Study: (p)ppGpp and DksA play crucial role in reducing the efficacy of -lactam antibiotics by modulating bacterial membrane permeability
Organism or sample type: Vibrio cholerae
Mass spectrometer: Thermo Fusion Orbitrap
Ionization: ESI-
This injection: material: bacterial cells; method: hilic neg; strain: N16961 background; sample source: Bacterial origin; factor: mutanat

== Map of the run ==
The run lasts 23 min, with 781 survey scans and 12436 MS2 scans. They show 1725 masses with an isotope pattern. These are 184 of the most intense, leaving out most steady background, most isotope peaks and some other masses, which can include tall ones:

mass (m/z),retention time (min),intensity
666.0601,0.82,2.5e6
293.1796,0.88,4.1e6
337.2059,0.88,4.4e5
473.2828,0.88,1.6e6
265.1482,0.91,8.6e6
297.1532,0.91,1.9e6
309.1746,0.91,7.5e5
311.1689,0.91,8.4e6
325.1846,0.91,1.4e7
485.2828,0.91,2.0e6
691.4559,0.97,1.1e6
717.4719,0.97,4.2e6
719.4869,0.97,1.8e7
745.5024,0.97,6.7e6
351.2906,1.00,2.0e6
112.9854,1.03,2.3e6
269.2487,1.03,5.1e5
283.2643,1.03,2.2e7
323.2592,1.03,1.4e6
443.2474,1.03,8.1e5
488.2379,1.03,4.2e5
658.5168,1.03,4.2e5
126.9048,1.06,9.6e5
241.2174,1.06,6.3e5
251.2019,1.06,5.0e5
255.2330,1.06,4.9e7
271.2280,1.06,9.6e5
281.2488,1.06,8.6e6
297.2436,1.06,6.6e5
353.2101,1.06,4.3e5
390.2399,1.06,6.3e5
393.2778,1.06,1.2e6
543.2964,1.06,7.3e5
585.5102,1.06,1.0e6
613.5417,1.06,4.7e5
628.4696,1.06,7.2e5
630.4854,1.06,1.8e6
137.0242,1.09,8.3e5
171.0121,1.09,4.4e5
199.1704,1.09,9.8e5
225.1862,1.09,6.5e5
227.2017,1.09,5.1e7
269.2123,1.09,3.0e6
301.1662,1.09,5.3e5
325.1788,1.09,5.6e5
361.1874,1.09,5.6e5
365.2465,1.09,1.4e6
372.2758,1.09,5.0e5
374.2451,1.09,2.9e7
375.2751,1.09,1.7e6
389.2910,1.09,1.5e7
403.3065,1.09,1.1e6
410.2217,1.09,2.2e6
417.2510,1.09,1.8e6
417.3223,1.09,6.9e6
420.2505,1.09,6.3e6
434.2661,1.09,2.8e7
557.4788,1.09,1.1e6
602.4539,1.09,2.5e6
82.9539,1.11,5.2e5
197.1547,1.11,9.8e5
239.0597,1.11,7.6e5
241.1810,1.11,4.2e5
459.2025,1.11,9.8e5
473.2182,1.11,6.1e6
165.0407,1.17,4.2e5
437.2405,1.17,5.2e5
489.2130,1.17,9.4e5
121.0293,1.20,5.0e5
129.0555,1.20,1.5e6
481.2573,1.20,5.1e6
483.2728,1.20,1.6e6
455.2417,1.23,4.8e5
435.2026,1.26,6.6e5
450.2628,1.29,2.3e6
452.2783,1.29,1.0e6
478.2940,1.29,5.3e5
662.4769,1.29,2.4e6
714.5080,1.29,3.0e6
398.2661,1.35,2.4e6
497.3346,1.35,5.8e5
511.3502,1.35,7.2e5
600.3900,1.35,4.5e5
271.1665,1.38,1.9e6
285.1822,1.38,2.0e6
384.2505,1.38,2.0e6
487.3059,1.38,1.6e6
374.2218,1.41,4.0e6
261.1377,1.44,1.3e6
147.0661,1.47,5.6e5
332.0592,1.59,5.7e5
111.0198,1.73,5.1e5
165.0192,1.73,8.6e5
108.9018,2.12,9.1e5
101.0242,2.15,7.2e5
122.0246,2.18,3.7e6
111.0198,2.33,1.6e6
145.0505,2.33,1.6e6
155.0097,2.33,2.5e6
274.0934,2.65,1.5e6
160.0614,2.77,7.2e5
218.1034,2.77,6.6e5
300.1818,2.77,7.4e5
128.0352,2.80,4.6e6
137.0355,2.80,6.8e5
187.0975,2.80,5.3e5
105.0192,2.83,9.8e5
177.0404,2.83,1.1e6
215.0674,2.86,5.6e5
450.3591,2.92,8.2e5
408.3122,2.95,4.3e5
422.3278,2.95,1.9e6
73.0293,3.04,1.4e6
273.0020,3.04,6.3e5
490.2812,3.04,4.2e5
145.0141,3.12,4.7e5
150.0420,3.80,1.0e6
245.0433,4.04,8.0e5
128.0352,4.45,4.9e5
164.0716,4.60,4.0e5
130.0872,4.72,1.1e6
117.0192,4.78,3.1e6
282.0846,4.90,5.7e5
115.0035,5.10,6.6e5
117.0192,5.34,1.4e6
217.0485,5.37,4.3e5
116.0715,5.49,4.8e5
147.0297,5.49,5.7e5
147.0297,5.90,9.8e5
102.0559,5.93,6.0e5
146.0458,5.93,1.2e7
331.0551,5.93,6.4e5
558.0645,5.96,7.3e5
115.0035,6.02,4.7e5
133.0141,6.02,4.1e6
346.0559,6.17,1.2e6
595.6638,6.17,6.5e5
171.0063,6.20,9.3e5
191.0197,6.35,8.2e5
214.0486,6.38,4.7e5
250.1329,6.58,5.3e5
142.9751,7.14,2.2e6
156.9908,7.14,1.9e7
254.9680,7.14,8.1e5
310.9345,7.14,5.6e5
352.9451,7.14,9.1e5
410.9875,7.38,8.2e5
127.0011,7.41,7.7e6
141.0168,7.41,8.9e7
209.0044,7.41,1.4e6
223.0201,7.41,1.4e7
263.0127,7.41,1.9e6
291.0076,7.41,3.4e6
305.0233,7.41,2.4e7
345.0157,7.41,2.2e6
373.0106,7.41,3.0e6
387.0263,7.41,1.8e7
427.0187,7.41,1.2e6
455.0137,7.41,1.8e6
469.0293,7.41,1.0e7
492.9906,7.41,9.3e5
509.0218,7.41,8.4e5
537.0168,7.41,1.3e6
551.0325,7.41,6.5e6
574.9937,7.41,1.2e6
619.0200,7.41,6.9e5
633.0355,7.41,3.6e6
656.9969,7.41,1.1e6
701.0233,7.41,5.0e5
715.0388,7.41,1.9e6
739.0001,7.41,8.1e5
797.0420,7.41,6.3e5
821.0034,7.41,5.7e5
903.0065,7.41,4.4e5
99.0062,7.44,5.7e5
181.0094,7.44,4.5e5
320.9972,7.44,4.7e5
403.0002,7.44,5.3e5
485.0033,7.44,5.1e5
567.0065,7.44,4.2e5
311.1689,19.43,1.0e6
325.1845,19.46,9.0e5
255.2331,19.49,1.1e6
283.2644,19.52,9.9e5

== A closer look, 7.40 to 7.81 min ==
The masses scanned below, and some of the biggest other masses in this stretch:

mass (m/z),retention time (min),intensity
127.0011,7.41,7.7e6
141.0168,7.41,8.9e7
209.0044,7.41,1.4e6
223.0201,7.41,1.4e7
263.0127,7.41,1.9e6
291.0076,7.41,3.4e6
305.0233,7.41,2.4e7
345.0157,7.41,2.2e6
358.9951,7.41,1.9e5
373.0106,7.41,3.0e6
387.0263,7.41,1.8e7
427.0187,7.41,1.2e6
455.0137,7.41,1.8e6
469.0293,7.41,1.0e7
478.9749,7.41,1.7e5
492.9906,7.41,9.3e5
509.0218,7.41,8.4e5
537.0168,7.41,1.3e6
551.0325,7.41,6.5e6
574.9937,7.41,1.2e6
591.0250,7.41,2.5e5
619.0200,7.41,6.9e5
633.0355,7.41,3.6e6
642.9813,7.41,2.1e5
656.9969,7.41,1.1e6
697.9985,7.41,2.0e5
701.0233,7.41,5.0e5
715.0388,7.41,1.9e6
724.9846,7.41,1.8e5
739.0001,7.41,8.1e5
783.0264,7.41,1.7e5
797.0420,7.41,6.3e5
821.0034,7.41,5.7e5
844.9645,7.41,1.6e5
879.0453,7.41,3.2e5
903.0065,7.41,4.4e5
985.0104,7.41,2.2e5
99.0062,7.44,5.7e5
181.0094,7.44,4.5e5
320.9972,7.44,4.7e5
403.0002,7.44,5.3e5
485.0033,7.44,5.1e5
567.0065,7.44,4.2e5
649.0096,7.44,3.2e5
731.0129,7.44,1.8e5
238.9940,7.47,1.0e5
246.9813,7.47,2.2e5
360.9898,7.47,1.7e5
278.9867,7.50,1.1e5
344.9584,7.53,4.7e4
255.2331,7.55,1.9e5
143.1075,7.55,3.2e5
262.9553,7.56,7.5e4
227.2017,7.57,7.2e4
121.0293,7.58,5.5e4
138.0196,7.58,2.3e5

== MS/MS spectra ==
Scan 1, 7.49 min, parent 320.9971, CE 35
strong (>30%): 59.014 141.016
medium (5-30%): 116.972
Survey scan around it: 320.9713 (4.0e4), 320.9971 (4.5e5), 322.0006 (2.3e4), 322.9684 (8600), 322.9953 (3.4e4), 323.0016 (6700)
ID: Likely salt cluster ion: C8H12O8Na2K-.

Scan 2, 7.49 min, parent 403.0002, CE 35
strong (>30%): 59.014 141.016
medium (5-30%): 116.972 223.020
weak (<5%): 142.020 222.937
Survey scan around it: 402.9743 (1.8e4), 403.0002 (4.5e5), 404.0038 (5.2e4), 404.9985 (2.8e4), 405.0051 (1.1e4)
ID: Likely salt cluster ion: C8H15O12PNa3-.

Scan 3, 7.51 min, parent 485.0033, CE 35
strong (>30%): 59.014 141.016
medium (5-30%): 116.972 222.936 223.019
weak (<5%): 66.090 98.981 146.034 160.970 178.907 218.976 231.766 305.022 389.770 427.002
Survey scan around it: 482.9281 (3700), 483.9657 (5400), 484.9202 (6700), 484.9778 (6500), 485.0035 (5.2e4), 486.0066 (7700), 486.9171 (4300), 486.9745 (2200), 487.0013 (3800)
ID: Likely salt cluster ion: C12H18O12Na4K-.

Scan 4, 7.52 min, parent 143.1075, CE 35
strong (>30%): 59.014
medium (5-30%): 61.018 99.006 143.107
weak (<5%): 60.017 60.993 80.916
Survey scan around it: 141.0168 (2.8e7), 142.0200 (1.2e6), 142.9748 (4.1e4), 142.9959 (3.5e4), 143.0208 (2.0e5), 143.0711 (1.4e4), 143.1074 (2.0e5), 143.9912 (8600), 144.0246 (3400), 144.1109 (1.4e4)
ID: C8H15O2-; most likely C8H16O2 as [M-H]-. No structure assigned. This scan alone may not settle the call. The spectrum may be mixed.
Structure candidates for C8H16O2 [M-H]-, most likely first:
  octanoate, CCCCCCCC(=O)O 27%
  Hexyl acetate, CCCCCCOC(C)=O 3%
  something else 70%
Peak formulas, by exact mass:
  59.014 = C2H3O2- (loss of C6H12)
  143.107 = C8H15O2- (precursor)

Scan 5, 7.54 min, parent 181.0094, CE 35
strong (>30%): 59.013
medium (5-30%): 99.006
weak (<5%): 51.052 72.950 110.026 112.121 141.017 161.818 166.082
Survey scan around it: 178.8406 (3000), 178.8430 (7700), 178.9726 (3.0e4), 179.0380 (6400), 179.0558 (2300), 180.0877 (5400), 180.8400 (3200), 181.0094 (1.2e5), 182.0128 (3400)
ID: Likely salt cluster ion: C4H7O5Na2-.

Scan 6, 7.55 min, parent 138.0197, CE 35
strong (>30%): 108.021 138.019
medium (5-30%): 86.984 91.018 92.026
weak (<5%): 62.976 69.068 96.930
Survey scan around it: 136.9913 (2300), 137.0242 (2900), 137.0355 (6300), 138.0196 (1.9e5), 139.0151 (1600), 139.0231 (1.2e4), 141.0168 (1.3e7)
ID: C6H4NO3-; most likely C6H5NO3 as [M-H]-. No structure assigned.

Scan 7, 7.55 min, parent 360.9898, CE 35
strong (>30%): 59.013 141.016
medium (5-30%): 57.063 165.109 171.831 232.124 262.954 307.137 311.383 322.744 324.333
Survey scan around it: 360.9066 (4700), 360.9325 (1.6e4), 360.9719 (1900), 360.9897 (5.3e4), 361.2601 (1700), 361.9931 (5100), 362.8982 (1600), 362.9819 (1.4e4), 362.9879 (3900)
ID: Likely salt cluster ion: C6H13O11PNa3-.

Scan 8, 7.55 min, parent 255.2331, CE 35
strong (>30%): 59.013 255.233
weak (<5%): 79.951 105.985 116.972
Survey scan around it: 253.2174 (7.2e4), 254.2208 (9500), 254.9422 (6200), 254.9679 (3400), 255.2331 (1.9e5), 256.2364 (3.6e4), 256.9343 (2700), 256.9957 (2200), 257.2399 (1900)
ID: C16H31O2-; most likely C16H32O2 as [M-H]-. No structure assigned.
Structure candidates for C16H32O2 [M-H]-, most likely first:
  tetradecan-2-yl acetate, CCCCCCCCCCCCC(C)OC(C)=O 9%
  tetradecan-6-yl acetate, CCCCCCCCC(CCCCC)OC(C)=O 7%
  Tetradecyl acetate, CCCCCCCCCCCCCCOC(C)=O 7%
  tetradecan-7-yl acetate, CCCCCCCC(CCCCCC)OC(C)=O 7%
  something else 70%
Peak formulas, by exact mass:
  59.013 = C2H3O2-
  255.233 = C16H31O2- (precursor)

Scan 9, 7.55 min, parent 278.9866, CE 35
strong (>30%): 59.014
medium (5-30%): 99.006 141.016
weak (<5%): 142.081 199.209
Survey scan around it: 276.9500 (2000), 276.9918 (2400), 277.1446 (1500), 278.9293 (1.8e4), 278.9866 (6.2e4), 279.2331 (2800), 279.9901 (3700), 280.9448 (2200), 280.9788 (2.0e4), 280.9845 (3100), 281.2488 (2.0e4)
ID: Likely salt cluster ion: C4H10O9PNa2-.

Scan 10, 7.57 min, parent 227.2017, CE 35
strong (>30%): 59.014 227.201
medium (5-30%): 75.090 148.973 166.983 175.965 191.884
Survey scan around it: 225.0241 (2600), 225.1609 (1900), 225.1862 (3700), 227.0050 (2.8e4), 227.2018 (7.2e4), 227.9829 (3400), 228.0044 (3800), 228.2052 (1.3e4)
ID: C14H27O2-; most likely C14H28O2 as [M-H]-. No structure assigned. Likely class: Fatty Acyls.
Structure candidates for C14H28O2 [M-H]-, most likely first:
  Dodecyl acetate, CCCCCCCCCCCCOC(C)=O 11%
  Myristic acid, CCCCCCCCCCCCCC(=O)O 10%
  something else 79%
Peak formulas, by exact mass:
  59.014 = C2H3O2-
  227.201 = C14H27O2- (precursor)

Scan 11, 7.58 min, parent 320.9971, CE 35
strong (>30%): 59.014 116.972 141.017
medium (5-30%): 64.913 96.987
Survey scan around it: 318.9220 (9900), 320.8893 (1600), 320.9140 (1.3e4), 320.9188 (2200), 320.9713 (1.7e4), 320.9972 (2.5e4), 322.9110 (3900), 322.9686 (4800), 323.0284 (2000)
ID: Likely salt cluster ion: C8H12O8Na2K-. The spectrum may be mixed.

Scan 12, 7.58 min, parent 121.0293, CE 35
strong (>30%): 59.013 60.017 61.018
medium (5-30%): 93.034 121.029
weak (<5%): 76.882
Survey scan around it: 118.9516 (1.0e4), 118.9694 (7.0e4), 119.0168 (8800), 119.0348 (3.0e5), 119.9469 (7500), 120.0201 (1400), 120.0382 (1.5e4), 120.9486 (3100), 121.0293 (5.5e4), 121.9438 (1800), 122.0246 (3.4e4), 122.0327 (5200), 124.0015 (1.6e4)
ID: C7H5O2-; most likely C7H6O2 as [M-H]-. No structure assigned.

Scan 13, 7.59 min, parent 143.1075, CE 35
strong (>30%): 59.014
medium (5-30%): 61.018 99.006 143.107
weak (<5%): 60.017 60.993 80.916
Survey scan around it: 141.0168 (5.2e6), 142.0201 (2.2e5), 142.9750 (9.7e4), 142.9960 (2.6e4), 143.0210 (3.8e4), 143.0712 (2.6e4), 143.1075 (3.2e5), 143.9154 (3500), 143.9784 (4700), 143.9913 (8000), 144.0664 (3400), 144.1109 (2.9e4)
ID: C8H15O2-; most likely C8H16O2 as [M-H]-. No structure assigned.
Structure candidates for C8H16O2 [M-H]-, most likely first:
  octanoate, CCCCCCCC(=O)O 27%
  Hexyl acetate, CCCCCCOC(C)=O 6%
  something else 67%
Peak formulas, by exact mass:
  59.014 = C2H3O2- (loss of C6H12)
  143.107 = C8H15O2- (precursor)

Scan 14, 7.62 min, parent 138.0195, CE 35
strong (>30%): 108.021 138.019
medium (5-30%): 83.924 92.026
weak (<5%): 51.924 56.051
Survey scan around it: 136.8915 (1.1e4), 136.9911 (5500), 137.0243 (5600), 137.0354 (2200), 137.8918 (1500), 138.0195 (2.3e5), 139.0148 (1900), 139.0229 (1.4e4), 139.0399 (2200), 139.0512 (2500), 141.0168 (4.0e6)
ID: C6H4NO3-; most likely C6H5NO3 as [M-H]-. No structure assigned.

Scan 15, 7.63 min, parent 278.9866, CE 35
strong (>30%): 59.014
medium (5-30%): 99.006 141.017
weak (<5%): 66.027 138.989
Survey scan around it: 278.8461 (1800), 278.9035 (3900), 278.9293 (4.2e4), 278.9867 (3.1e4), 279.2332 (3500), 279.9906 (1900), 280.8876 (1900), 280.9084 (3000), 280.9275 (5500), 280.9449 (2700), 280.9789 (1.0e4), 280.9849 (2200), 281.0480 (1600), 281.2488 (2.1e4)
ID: Likely salt cluster ion: C4H10O9PNa2-. The spectrum may be mixed.

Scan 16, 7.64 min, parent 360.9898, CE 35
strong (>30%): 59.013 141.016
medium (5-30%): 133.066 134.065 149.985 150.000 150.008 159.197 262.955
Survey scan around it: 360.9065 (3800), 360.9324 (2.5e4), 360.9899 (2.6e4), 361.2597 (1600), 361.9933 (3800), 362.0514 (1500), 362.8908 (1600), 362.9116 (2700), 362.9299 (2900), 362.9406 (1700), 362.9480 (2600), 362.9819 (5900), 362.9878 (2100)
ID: Likely salt cluster ion: C6H13O11PNa3-. The spectrum may be mixed.

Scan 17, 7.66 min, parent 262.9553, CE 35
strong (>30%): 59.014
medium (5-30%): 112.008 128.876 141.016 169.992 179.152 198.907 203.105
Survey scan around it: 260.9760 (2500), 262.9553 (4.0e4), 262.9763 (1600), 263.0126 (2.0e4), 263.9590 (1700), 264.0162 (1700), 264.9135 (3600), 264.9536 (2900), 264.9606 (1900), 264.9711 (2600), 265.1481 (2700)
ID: Likely salt cluster ion: C4H6O8ClNa2-. This scan alone may not settle the call.

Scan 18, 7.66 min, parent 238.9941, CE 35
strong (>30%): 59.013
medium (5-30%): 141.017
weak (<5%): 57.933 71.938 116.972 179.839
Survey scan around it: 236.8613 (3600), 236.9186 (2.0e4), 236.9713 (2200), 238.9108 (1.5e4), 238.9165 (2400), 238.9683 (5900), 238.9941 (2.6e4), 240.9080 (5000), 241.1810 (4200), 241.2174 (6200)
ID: Likely salt cluster ion: C4H9O8PNa-.

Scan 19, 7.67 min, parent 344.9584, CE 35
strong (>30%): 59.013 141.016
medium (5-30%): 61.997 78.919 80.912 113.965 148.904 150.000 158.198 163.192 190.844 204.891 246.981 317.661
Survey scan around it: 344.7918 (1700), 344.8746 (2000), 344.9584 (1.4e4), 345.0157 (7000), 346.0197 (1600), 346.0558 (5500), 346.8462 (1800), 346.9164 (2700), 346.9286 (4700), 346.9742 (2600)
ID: Losses from the precursor: H3PO4 to 246.981. Formula: undetermined. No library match.

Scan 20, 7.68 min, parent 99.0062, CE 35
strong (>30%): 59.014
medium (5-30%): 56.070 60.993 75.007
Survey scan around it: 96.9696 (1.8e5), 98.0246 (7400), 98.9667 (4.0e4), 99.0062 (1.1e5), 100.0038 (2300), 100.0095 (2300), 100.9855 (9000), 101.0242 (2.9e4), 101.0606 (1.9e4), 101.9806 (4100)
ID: Likely salt cluster ion: C2H4O3Na-.

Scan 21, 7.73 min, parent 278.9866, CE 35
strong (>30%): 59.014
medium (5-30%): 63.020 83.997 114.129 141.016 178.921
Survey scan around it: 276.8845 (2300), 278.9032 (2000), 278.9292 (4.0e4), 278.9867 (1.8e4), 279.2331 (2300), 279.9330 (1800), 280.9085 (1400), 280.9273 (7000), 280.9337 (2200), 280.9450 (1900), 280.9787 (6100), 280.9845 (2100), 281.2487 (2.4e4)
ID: Likely salt cluster ion: C4H10O9PNa2-. This scan alone may not settle the call. The spectrum may be mixed.

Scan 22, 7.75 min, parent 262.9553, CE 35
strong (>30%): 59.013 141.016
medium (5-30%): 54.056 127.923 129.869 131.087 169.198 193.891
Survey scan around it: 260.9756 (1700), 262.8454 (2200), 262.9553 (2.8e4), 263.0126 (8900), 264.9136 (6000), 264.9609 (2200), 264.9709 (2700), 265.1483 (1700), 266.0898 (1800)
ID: Likely salt cluster ion: C4H6O8ClNa2-.

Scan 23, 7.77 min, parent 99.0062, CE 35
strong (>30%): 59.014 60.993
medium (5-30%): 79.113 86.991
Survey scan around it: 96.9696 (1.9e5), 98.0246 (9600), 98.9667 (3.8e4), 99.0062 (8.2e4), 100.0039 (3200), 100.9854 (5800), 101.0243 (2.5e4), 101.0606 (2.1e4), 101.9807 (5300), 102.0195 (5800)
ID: Likely salt cluster ion: C2H4O3Na-. This scan alone may not settle the call.

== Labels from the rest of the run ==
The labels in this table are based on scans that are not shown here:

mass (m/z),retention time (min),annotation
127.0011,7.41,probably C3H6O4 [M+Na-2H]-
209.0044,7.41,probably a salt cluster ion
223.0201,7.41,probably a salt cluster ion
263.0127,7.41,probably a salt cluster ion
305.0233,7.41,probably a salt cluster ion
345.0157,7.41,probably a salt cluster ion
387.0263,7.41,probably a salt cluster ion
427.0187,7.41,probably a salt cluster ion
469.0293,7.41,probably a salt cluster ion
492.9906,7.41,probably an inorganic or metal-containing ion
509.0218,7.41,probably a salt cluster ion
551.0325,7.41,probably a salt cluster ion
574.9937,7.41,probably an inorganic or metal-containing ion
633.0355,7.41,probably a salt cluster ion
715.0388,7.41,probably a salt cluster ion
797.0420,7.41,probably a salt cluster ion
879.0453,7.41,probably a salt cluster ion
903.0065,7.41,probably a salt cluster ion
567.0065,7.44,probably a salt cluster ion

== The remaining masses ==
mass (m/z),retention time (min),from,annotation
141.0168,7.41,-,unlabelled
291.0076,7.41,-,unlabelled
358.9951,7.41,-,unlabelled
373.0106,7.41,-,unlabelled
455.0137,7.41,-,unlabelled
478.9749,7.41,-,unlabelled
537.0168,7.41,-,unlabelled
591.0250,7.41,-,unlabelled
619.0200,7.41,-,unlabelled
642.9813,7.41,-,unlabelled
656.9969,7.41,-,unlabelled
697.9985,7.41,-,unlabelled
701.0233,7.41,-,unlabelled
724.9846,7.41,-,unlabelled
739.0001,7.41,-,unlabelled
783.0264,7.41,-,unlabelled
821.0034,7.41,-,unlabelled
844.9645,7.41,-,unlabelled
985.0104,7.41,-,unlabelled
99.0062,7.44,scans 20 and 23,probably a salt cluster ion
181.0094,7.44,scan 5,probably a salt cluster ion
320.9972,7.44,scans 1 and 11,probably a salt cluster ion
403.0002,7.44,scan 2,probably a salt cluster ion
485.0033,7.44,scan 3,probably a salt cluster ion
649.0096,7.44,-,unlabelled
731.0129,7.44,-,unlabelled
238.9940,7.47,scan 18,probably a salt cluster ion
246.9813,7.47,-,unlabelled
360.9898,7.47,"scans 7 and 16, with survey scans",probably an isotope peak of 358.9951
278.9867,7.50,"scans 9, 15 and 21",probably a salt cluster ion
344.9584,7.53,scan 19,unlabelled
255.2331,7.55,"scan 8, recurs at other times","probably C16H32O2 [M-H]- (perhaps background, or a peak's tail)"
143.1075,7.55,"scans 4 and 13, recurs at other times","probably C8H16O2 [M-H]- (the spectrum may be mixed) (perhaps background, or a peak's tail)"
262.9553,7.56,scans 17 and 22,probably a salt cluster ion
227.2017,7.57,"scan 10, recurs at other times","probably C14H28O2 [M-H]- (perhaps background, or a peak's tail)"
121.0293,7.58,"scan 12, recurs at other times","probably C7H6O2 [M-H]- (perhaps background, or a peak's tail)"
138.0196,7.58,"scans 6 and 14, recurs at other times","probably C6H5NO3 [M-H]- (perhaps background, or a peak's tail)"